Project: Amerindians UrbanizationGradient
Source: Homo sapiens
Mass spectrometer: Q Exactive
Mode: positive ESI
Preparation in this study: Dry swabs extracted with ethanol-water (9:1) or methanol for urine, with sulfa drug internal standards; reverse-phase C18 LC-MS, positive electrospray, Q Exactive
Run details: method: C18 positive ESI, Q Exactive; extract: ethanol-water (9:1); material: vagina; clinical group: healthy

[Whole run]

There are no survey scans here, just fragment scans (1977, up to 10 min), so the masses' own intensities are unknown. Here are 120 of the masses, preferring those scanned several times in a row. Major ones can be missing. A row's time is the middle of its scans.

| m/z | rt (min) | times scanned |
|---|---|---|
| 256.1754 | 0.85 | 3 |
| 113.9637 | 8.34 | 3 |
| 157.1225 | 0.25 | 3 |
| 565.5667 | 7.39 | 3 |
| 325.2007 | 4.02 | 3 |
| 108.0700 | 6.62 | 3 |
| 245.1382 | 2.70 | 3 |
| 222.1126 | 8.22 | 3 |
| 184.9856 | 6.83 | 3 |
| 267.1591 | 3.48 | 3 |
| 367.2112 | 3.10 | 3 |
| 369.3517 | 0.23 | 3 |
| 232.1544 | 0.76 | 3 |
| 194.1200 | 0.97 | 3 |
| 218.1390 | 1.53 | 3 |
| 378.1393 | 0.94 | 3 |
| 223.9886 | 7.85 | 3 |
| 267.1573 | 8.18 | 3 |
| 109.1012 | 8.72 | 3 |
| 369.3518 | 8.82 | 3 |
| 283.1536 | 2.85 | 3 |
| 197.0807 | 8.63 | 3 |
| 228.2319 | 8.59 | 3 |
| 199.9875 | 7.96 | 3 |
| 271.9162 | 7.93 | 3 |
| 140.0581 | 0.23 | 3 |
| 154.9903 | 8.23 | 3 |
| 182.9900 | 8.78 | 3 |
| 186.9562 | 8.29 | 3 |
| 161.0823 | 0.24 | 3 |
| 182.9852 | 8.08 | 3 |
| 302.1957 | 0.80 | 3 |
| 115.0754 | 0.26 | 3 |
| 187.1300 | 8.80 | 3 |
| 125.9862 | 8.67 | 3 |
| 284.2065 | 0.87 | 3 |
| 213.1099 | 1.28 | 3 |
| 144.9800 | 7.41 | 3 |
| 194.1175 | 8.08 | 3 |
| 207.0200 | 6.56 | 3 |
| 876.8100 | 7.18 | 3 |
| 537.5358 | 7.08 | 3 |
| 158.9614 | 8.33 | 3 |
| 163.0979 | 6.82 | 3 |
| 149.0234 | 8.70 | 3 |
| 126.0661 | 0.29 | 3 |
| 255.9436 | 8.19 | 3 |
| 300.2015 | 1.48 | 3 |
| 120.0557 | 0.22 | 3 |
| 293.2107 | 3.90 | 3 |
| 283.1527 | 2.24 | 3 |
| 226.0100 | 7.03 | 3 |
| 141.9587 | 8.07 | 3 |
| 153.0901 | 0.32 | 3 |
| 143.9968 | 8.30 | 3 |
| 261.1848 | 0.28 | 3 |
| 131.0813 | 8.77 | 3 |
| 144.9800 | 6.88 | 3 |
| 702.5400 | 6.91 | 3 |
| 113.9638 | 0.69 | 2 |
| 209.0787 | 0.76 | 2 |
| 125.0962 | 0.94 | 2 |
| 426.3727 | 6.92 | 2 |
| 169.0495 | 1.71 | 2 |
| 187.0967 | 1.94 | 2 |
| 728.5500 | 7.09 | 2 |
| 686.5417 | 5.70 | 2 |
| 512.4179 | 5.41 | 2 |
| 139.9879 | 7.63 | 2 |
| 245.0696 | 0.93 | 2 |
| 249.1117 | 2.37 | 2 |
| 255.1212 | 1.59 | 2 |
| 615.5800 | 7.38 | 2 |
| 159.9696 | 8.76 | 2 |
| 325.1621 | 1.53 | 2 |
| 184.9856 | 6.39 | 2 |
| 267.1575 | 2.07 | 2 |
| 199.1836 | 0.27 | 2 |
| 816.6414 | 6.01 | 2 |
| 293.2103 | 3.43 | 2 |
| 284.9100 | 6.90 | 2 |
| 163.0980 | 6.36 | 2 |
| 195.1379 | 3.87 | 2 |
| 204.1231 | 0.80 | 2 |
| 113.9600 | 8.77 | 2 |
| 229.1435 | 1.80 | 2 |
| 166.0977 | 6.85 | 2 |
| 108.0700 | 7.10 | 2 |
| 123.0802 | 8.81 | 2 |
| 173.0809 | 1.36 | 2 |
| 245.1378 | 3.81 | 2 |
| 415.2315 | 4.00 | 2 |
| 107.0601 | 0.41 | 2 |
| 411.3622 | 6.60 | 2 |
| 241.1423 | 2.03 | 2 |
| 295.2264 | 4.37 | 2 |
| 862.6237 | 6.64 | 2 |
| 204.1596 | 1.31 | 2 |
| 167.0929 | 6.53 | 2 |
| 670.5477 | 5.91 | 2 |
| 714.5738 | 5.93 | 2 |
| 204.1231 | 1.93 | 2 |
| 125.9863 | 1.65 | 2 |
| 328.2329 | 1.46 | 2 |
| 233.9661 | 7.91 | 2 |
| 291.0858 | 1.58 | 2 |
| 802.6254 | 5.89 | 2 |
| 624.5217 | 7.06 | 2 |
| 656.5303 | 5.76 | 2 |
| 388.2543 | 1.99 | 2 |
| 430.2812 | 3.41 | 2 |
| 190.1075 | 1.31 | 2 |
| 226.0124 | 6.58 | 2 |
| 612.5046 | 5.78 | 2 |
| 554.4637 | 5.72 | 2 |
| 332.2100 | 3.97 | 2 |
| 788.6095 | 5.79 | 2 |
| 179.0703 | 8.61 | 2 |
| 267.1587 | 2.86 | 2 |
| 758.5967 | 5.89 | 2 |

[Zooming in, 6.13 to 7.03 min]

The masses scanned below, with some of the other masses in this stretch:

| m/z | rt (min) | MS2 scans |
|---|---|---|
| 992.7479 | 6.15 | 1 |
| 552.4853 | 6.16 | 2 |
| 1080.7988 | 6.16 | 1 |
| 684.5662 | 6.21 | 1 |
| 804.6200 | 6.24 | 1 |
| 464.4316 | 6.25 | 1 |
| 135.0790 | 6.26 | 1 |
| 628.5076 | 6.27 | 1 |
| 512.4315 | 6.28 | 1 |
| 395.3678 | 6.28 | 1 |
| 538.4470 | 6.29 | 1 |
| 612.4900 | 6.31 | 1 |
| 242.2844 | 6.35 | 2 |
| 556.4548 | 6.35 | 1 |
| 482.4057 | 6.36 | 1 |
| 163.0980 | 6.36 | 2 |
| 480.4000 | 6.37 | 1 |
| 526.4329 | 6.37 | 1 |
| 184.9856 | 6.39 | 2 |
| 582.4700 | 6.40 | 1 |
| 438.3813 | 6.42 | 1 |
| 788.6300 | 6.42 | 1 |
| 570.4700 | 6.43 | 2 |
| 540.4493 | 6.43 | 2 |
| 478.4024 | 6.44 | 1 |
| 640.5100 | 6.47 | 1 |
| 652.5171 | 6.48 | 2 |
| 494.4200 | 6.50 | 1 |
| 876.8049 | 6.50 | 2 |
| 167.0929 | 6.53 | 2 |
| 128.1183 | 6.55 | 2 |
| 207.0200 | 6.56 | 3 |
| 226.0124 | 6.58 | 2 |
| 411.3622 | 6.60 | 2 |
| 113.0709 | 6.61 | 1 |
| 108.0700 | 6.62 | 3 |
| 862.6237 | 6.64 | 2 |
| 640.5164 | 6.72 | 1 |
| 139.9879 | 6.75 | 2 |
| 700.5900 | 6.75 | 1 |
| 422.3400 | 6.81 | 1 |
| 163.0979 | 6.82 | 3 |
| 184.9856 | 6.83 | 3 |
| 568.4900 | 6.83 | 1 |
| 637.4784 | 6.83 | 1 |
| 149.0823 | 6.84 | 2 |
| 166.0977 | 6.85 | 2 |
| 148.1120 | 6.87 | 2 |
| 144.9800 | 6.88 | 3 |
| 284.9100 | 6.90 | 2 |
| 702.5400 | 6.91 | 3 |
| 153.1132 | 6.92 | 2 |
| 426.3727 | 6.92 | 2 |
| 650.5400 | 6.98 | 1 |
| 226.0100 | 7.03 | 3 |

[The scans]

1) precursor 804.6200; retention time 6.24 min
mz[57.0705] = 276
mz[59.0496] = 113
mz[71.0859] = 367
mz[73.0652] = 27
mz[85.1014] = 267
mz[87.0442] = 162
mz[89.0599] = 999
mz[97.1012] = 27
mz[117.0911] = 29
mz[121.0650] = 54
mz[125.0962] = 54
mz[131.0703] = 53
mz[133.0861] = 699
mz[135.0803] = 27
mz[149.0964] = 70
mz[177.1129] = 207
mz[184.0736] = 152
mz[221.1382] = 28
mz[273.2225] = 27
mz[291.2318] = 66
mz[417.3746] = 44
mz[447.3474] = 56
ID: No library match. No formula scored well. By mass alone: 149.0964 C10H13O+, 133.0861 C6H13O3+, 125.0962 C8H13O+, 121.0650 C8H9O+, 89.0599 C4H9O2+, 87.0442 C4H7O2+, 85.1014 C6H13+, 71.0859 C5H11+, 59.0496 C3H7O+, 57.0705 C4H9+. Possible markers: 133.0861 (polyethylene glycol unit), 89.0599 (polyethylene glycol unit).

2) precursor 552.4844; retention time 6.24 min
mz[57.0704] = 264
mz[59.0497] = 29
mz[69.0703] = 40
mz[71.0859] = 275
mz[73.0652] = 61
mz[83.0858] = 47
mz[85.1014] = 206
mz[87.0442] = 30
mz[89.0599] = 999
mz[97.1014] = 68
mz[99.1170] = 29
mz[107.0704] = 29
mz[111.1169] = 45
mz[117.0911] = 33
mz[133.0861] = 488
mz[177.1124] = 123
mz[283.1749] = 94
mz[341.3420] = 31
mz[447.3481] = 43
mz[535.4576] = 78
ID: Tentatively CCCCCCCCCCCCCCCCCCOCCOCCOCCOCCOCCOCCO or a related isomer (C30H62O7, [M+NH4]+). (p = 0.67). Likely class: Organooxygen compounds.
Peaks:
535.4576 C30H63O7+ (loss of NH3)
283.1749 C12H27O7+
111.1169 C8H15+
97.1014 C7H13+
85.1014 C6H13+
83.0858 C6H11+
73.0652 C4H9O+
71.0859 C5H11+
57.0704 C4H9+

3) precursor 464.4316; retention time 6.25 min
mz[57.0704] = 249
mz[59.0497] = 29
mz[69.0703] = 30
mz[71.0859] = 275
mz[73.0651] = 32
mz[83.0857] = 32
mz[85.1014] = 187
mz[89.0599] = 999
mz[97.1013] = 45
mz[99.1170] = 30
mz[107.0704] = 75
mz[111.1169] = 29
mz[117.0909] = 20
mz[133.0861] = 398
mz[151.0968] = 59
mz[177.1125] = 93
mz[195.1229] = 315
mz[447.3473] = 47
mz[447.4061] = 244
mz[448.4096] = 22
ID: Tentatively 2-[2-[2-(2-octadecoxyethoxy)ethoxy]ethoxy]ethanol, CCCCCCCCCCCCCCCCCCOCCOCCOCCOCCO or a related isomer (C26H54O5, [M+NH4]+). (p = 0.68). Likely class: Organooxygen compounds.
Peaks:
447.4061 C26H55O5+ (loss of NH3)
195.1229 C8H19O5+
151.0968 C6H15O4+
107.0704 C4H11O3+
97.1013 C7H13+
85.1014 C6H13+
71.0859 C5H11+
57.0704 C4H9+

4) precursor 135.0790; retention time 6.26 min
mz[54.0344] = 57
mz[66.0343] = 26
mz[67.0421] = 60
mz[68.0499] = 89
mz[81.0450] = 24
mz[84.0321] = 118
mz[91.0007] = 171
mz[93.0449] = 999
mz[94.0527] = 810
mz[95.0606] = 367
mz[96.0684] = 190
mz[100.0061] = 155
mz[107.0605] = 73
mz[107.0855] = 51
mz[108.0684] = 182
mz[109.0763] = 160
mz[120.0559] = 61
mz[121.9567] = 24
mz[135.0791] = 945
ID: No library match. No formula scored well. Losses from the precursor: HCN to 108.0684. By mass alone: 107.0855 C8H11+, 107.0605 C6H7N2+, 95.0606 C5H7N2+, 93.0449 C5H5N2+, 68.0499 C4H6N+.

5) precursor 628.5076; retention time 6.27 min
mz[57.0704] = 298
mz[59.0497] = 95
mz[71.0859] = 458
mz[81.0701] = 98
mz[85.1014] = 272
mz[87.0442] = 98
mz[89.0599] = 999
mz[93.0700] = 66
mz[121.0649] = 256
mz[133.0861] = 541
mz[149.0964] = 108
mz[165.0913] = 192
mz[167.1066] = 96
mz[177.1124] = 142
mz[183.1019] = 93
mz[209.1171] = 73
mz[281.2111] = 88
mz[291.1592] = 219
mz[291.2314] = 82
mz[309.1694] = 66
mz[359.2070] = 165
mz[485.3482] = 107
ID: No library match. No formula scored well. By mass alone: 149.0964 C10H13O+, 133.0861 C6H13O3+, 121.0649 C8H9O+, 93.0700 C7H9+, 89.0599 C4H9O2+, 87.0442 C4H7O2+, 85.1014 C6H13+, 81.0701 C6H9+, 71.0859 C5H11+, 59.0497 C3H7O+, 57.0704 C4H9+. Possible markers: 133.0861 (polyethylene glycol unit), 89.0599 (polyethylene glycol unit).

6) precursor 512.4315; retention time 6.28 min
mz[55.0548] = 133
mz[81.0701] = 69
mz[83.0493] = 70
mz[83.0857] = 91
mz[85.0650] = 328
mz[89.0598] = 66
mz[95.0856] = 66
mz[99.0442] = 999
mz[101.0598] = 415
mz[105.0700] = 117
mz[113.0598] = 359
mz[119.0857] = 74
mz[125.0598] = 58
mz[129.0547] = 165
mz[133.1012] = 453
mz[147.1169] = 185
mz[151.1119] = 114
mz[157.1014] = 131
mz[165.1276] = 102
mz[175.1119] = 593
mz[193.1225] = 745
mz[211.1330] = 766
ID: C30H58NO5+; most likely C30H54O5 as [M+NH4]+. No structure assigned. (p = 0.78).
Peaks:
211.1330 C12H19O3+
193.1225 C12H17O2+
175.1119 C12H15O+
165.1276 C11H17O+
157.1014 C12H13+
151.1119 C10H15O+
147.1169 C11H15+
133.1012 C10H13+
129.0547 C6H9O3+
125.0598 C7H9O2+
119.0857 C9H11+
113.0598 C6H9O2+
105.0700 C8H9+
101.0598 C5H9O2+
99.0442 C5H7O2+
95.0856 C7H11+
85.0650 C5H9O+
83.0857 C6H11+
83.0493 C5H7O+
81.0701 C6H9+
55.0548 C4H7+

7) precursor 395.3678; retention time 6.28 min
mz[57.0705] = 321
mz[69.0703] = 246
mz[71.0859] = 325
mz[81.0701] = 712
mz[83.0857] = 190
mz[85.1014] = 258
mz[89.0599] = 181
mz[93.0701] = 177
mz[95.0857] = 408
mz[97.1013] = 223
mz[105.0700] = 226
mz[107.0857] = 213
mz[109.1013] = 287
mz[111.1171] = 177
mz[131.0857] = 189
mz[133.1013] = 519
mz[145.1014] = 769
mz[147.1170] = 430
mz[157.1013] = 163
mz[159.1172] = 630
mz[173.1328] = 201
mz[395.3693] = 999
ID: C29H47+; most likely C29H50O2 as [M+H-2H2O]+. No structure assigned. (p = 0.86). Likely class: Steroids and steroid derivatives.
Peaks:
395.3693 C29H47+ (precursor)
173.1328 C13H17+
159.1172 C12H15+
157.1013 C12H13+
147.1170 C11H15+
145.1014 C11H13+
133.1013 C10H13+
131.0857 C10H11+
111.1171 C8H15+
109.1013 C8H13+
107.0857 C8H11+
105.0700 C8H9+
97.1013 C7H13+
95.0857 C7H11+
93.0701 C7H9+
85.1014 C6H13+
83.0857 C6H11+
81.0701 C6H9+
71.0859 C5H11+
69.0703 C5H9+
57.0705 C4H9+

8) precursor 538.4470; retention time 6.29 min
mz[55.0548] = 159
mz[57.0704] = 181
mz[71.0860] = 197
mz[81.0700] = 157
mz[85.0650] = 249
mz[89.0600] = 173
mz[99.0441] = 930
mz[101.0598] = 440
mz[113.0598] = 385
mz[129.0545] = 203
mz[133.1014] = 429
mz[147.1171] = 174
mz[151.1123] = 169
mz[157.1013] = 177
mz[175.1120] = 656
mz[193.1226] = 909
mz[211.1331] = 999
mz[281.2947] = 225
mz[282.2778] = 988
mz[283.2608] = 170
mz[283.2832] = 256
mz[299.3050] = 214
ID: Best ion formula, uncertain: C32H60NO5+. A better scan would help confirm this. (p = 0.84).
Peaks:
211.1331 C12H19O3+
193.1226 C12H17O2+
175.1120 C12H15O+
157.1013 C12H13+
151.1123 C10H15O+
147.1171 C11H15+
133.1014 C10H13+
129.0545 C6H9O3+
113.0598 C6H9O2+
101.0598 C5H9O2+
99.0441 C5H7O2+
85.0650 C5H9O+
81.0700 C6H9+
71.0860 C5H11+
57.0704 C4H9+
55.0548 C4H7+

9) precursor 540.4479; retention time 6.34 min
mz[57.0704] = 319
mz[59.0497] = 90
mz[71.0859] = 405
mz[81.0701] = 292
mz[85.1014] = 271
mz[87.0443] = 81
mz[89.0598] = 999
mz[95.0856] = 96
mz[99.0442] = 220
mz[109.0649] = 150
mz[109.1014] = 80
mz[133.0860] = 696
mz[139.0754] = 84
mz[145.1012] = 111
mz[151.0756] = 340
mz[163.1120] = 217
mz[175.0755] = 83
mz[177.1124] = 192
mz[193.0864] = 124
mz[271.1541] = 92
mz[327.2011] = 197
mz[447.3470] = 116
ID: C28H62NO8+; most likely C28H58O8 as [M+NH4]+. No structure assigned. (p = 0.75).
Peaks:
327.2011 C14H31O8+
271.1541 C14H23O5+
193.0864 C11H13O3+
175.0755 C11H11O2+
163.1120 C11H15O+
151.0756 C9H11O2+
145.1012 C11H13+
139.0754 C8H11O2+
109.1014 C8H13+
109.0649 C7H9O+
99.0442 C5H7O2+
95.0856 C7H11+
87.0443 C4H7O2+
85.1014 C6H13+
81.0701 C6H9+
71.0859 C5H11+
59.0497 C3H7O+
57.0704 C4H9+
Candidates for C28H58O8 [M+NH4]+, with the chance of each:
CCCCCCCCCCCCCCOCCOCCOCCOCCOCCOCCOCCO (0.43)
CCCCCCCCCCOCCOCCOCCOCCOCCOCCOCCOCCCC (0.08)
none of these (0.49)

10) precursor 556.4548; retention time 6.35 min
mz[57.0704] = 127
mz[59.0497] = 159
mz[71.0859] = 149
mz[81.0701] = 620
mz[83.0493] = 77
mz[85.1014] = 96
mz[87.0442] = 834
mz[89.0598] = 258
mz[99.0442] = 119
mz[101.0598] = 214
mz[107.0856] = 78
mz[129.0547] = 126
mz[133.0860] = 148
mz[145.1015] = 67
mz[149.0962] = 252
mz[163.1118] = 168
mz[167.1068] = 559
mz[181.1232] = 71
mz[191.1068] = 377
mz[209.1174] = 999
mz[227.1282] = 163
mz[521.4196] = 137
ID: C32H62NO6+; most likely C32H58O6 as [M+NH4]+. No structure assigned. (p = 0.85).
Peaks:
521.4196 C32H57O5+ (loss of H2O + NH3)
227.1282 C12H19O4+
209.1174 C12H17O3+
191.1068 C12H15O2+
181.1232 C11H17O2+
167.1068 C10H15O2+
163.1118 C11H15O+
149.0962 C10H13O+
145.1015 C11H13+
129.0547 C6H9O3+
107.0856 C8H11+
101.0598 C5H9O2+
99.0442 C5H7O2+
87.0442 C4H7O2+
85.1014 C6H13+
83.0493 C5H7O+
81.0701 C6H9+
71.0859 C5H11+
59.0497 C3H7O+
57.0704 C4H9+

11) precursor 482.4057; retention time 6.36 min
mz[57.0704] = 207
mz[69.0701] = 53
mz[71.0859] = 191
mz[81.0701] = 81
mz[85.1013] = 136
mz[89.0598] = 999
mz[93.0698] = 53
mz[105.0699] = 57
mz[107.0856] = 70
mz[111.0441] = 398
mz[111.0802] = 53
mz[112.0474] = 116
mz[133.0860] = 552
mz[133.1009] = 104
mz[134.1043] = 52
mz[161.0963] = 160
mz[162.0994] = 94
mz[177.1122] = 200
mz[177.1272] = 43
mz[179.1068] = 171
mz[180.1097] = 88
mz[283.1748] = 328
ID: C25H56NO7+; most likely C25H52O7 as [M+NH4]+. No structure assigned. (p = 0.79).
Peaks:
283.1748 C12H27O7+ (loss of C13H29N)
179.1068 C11H15O2+
177.1272 C12H17O+
161.0963 C11H13O+
133.1009 C10H13+
111.0802 C7H11O+
111.0441 C6H7O2+
107.0856 C8H11+
105.0699 C8H9+
93.0698 C7H9+
85.1013 C6H13+
81.0701 C6H9+
71.0859 C5H11+
69.0701 C5H9+
57.0704 C4H9+
Candidates for C25H52O7 [M+NH4]+, with the chance of each:
CCCCCCCCCCCCCOCCOCCOCCOCCOCCOCCO (0.13)
CCCCCCCCCCCC(C)OCCOCCOCCOCCOCCOCCO (in silico) (0.07)
none of these (0.80)

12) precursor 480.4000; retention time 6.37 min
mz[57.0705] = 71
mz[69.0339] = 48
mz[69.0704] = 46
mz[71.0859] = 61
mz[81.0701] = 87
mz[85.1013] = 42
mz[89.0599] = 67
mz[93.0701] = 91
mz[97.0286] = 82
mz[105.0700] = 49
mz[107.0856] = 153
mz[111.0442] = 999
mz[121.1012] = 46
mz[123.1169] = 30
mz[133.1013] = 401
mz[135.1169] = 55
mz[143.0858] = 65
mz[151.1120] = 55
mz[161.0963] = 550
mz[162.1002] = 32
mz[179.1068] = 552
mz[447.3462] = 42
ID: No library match. No formula scored well. By mass alone: 151.1120 C10H15O+, 143.0858 C11H11+, 135.1169 C10H15+, 133.1013 C10H13+, 111.0442 C6H7O2+, 107.0856 C8H11+, 97.0286 C5H5O2+, 93.0701 C7H9+, 89.0599 C4H9O2+, 81.0701 C6H9+, 71.0859 C5H11+, 57.0705 C4H9+.

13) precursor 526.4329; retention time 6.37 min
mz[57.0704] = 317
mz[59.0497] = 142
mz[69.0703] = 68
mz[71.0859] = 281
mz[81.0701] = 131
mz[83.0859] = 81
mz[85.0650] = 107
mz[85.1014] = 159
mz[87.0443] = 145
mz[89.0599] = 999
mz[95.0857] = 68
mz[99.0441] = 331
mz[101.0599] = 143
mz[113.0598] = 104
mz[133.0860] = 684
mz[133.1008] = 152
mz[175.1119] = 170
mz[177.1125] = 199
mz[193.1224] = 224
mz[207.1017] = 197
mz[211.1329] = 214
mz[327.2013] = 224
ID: C27H60NO8+; most likely C27H56O8 as [M+NH4]+. No structure assigned. (p = 0.86). Likely class: Organooxygen compounds. A better scan would help confirm this.
Peaks:
327.2013 C14H31O8+ (loss of C13H29N)
211.1329 C12H19O3+
207.1017 C12H15O3+
193.1224 C12H17O2+
175.1119 C12H15O+
133.1008 C10H13+
113.0598 C6H9O2+
101.0599 C5H9O2+
99.0441 C5H7O2+
95.0857 C7H11+
87.0443 C4H7O2+
85.1014 C6H13+
85.0650 C5H9O+
83.0859 C6H11+
81.0701 C6H9+
71.0859 C5H11+
69.0703 C5H9+
59.0497 C3H7O+
57.0704 C4H9+
Candidates for C27H56O8 [M+NH4]+, with the chance of each:
CCCCCCCCCCCCCOCCOCCOCCOCCOCCOCCOCCO (0.15)
CCCCCCCCCCCC(C)OCCOCCOCCOCCOCCOCCOCCO (in silico) (0.08)
none of these (0.77)

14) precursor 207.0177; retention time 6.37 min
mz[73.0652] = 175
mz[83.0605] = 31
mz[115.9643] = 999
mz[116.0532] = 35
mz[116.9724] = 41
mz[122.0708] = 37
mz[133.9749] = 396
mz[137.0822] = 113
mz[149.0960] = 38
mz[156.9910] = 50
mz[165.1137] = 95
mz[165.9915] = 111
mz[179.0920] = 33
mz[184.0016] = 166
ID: Reads as inorganic or metal-containing ion. A better scan would help confirm this. (p = 0.78)

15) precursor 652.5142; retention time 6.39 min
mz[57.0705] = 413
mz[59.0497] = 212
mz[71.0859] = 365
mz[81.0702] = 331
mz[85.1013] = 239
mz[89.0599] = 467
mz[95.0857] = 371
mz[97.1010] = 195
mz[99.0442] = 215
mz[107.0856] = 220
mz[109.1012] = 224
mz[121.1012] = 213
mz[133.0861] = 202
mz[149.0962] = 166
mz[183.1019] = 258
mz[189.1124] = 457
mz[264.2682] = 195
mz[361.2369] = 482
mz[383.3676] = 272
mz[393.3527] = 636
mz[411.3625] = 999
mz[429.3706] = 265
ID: Best ion formula, uncertain: C38H70NO7+. A better scan would help confirm this. (p = 0.70).
Peaks:
383.3676 C28H47+
264.2682 C18H34N+
189.1124 C9H17O4+
183.1019 C10H15O3+
149.0962 C10H13O+
121.1012 C9H13+
109.1012 C8H13+
107.0856 C8H11+
99.0442 C5H7O2+
97.1010 C7H13+
95.0857 C7H11+
85.1013 C6H13+
81.0702 C6H9+
71.0859 C5H11+
59.0497 C3H7O+
57.0705 C4H9+

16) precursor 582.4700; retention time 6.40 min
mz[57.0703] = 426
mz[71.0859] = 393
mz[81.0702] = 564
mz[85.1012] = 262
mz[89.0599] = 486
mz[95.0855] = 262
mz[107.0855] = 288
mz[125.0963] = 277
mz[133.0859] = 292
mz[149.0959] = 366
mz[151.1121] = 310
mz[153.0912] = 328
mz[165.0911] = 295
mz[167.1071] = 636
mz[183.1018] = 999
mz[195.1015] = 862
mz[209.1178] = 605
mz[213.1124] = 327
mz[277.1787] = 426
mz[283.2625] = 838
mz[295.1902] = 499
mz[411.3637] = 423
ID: Best ion formula, uncertain: C32H65NNaO6+. This ion alone may not settle the call. (p = 0.61).
Peaks:
411.3637 C29H47O+
295.1902 C17H27O4+
283.2625 C18H35O2+
213.1124 C11H17O4+
209.1178 C12H17O3+
195.1015 C11H15O3+
183.1018 C10H15O3+
167.1071 C10H15O2+
165.0911 C10H13O2+
153.0912 C9H13O2+
151.1121 C10H15O+
149.0959 C10H13O+
125.0963 C8H13O+
107.0855 C8H11+
95.0855 C7H11+
85.1012 C6H13+
81.0702 C6H9+
71.0859 C5H11+
57.0703 C4H9+

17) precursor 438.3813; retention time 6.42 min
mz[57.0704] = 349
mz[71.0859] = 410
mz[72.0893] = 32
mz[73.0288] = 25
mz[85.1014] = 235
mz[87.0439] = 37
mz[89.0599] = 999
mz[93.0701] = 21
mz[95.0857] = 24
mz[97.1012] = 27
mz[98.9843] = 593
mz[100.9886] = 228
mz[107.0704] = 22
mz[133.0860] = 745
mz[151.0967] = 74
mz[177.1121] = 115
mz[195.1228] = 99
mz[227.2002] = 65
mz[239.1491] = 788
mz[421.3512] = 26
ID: C23H52NO6+; most likely C23H48O6 as [M+NH4]+. No structure assigned. (p = 0.90). Likely class: Organooxygen compounds. A better scan would help confirm this.
Peaks:
239.1491 C10H23O6+ (loss of C13H29N)
227.2002 C14H27O2+
195.1228 C8H19O5+
151.0967 C6H15O4+
85.1014 C6H13+
71.0859 C5H11+
57.0704 C4H9+
Candidates for C23H48O6 [M+NH4]+, with the chance of each:
2-[2-[2-[2-(2-tridecoxyethoxy)ethoxy]ethoxy]ethoxy]ethanol, CCCCCCCCCCCCCOCCOCCOCCOCCOCCO (0.29)
none of these (0.71)

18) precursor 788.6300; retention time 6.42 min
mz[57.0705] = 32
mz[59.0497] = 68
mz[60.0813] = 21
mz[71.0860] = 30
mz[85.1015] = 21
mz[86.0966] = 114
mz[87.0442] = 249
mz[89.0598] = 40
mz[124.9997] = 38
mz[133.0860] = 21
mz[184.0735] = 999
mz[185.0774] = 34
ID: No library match. No formula scored well. By mass alone: 87.0442 C4H7O2+, 86.0966 C5H12N+, 59.0497 C3H7O+.

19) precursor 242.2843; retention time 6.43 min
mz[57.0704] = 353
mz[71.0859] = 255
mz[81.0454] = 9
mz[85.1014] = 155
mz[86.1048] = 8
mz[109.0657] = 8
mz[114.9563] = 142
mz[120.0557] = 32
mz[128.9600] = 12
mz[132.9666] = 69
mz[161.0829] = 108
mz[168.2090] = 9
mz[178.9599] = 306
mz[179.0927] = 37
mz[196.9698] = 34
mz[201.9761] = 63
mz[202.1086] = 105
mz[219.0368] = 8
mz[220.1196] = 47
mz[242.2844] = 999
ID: The ion is C16H36N+.

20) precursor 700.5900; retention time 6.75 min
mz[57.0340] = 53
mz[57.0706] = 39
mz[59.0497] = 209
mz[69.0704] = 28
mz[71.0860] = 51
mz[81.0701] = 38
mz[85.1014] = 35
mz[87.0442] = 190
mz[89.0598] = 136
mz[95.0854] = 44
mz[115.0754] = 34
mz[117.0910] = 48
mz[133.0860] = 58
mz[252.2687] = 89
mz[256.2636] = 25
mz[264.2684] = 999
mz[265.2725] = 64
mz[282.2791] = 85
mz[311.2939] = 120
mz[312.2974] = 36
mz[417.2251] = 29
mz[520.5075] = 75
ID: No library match. Candidate ion formulas, none certain: C44H78NO5+, score 0.32. By mass alone: 133.0860 C6H13O3+, 89.0598 C4H9O2+, 87.0442 C4H7O2+, 71.0860 C5H11+, 59.0497 C3H7O+, 57.0340 C3H5O+.

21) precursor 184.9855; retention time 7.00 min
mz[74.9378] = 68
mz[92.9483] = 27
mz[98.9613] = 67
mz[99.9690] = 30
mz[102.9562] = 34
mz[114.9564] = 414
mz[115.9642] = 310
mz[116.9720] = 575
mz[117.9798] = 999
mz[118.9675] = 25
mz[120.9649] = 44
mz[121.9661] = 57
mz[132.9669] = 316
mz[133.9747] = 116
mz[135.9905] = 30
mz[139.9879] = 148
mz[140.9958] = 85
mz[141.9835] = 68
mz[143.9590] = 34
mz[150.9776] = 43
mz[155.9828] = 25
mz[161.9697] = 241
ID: Reads as inorganic or metal-containing ion. (p = 0.80)

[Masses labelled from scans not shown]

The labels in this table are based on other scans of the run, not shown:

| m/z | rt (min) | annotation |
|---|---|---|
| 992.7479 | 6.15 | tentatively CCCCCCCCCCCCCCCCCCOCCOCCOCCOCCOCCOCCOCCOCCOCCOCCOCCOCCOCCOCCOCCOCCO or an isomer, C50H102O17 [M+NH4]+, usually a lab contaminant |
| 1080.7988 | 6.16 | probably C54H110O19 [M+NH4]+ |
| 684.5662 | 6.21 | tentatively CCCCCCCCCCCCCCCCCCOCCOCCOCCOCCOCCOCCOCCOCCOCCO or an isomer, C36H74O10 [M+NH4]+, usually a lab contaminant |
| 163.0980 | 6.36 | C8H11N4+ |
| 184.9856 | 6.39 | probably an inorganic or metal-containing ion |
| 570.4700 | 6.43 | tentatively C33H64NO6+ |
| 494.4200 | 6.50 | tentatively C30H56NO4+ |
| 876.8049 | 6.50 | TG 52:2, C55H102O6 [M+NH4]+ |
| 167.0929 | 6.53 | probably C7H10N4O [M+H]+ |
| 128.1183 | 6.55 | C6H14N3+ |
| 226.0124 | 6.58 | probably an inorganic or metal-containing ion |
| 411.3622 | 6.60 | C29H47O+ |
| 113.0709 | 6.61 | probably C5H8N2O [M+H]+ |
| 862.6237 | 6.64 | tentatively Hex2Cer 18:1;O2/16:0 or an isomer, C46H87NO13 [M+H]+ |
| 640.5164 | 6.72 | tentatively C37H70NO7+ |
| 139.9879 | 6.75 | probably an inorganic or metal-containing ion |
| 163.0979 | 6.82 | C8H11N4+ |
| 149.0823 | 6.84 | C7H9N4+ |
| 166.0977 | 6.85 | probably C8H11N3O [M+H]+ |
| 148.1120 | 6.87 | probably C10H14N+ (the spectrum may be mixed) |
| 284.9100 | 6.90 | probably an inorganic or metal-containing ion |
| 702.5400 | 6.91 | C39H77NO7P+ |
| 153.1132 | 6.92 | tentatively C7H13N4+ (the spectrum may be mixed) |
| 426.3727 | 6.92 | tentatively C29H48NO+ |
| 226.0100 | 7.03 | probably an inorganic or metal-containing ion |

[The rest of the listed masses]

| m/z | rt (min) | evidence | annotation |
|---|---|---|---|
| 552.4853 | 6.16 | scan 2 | tentatively CCCCCCCCCCCCCCCCCCOCCOCCOCCOCCOCCOCCO or an isomer, C30H62O7 [M+NH4]+, usually a lab contaminant |
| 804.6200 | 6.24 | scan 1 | no label |
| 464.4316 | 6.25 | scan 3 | tentatively 2-[2-[2-(2-octadecoxyethoxy)ethoxy]ethoxy]ethanol or an isomer, C26H54O5 [M+NH4]+, usually a lab contaminant |
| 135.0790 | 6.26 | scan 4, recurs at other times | no label (perhaps background, or a peak's tail) |
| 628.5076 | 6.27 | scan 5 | no label |
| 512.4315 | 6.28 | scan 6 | probably C30H54O5 [M+NH4]+ |
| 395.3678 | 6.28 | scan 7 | probably C29H50O2 [M+H-2H2O]+ |
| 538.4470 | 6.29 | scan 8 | tentatively C32H60NO5+ |
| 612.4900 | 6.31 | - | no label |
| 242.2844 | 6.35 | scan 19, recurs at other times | probably C16H36N+ (perhaps background, or a peak's tail) |
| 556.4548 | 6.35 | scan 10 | probably C32H58O6 [M+NH4]+ |
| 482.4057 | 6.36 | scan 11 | probably C25H52O7 [M+NH4]+ |
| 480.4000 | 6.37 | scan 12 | no label |
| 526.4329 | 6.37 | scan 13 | probably C27H56O8 [M+NH4]+ |
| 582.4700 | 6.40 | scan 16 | tentatively C32H65NNaO6+ |
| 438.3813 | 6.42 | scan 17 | probably C23H48O6 [M+NH4]+ |
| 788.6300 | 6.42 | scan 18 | no label |
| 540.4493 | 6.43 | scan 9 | probably C28H58O8 [M+NH4]+ |
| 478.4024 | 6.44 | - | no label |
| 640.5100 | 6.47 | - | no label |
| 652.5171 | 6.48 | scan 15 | tentatively C38H70NO7+ |
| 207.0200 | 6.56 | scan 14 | probably an inorganic or metal-containing ion |
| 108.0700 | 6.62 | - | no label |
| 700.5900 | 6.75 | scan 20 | no label |
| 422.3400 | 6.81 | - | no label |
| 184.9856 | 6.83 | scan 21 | probably an inorganic or metal-containing ion |
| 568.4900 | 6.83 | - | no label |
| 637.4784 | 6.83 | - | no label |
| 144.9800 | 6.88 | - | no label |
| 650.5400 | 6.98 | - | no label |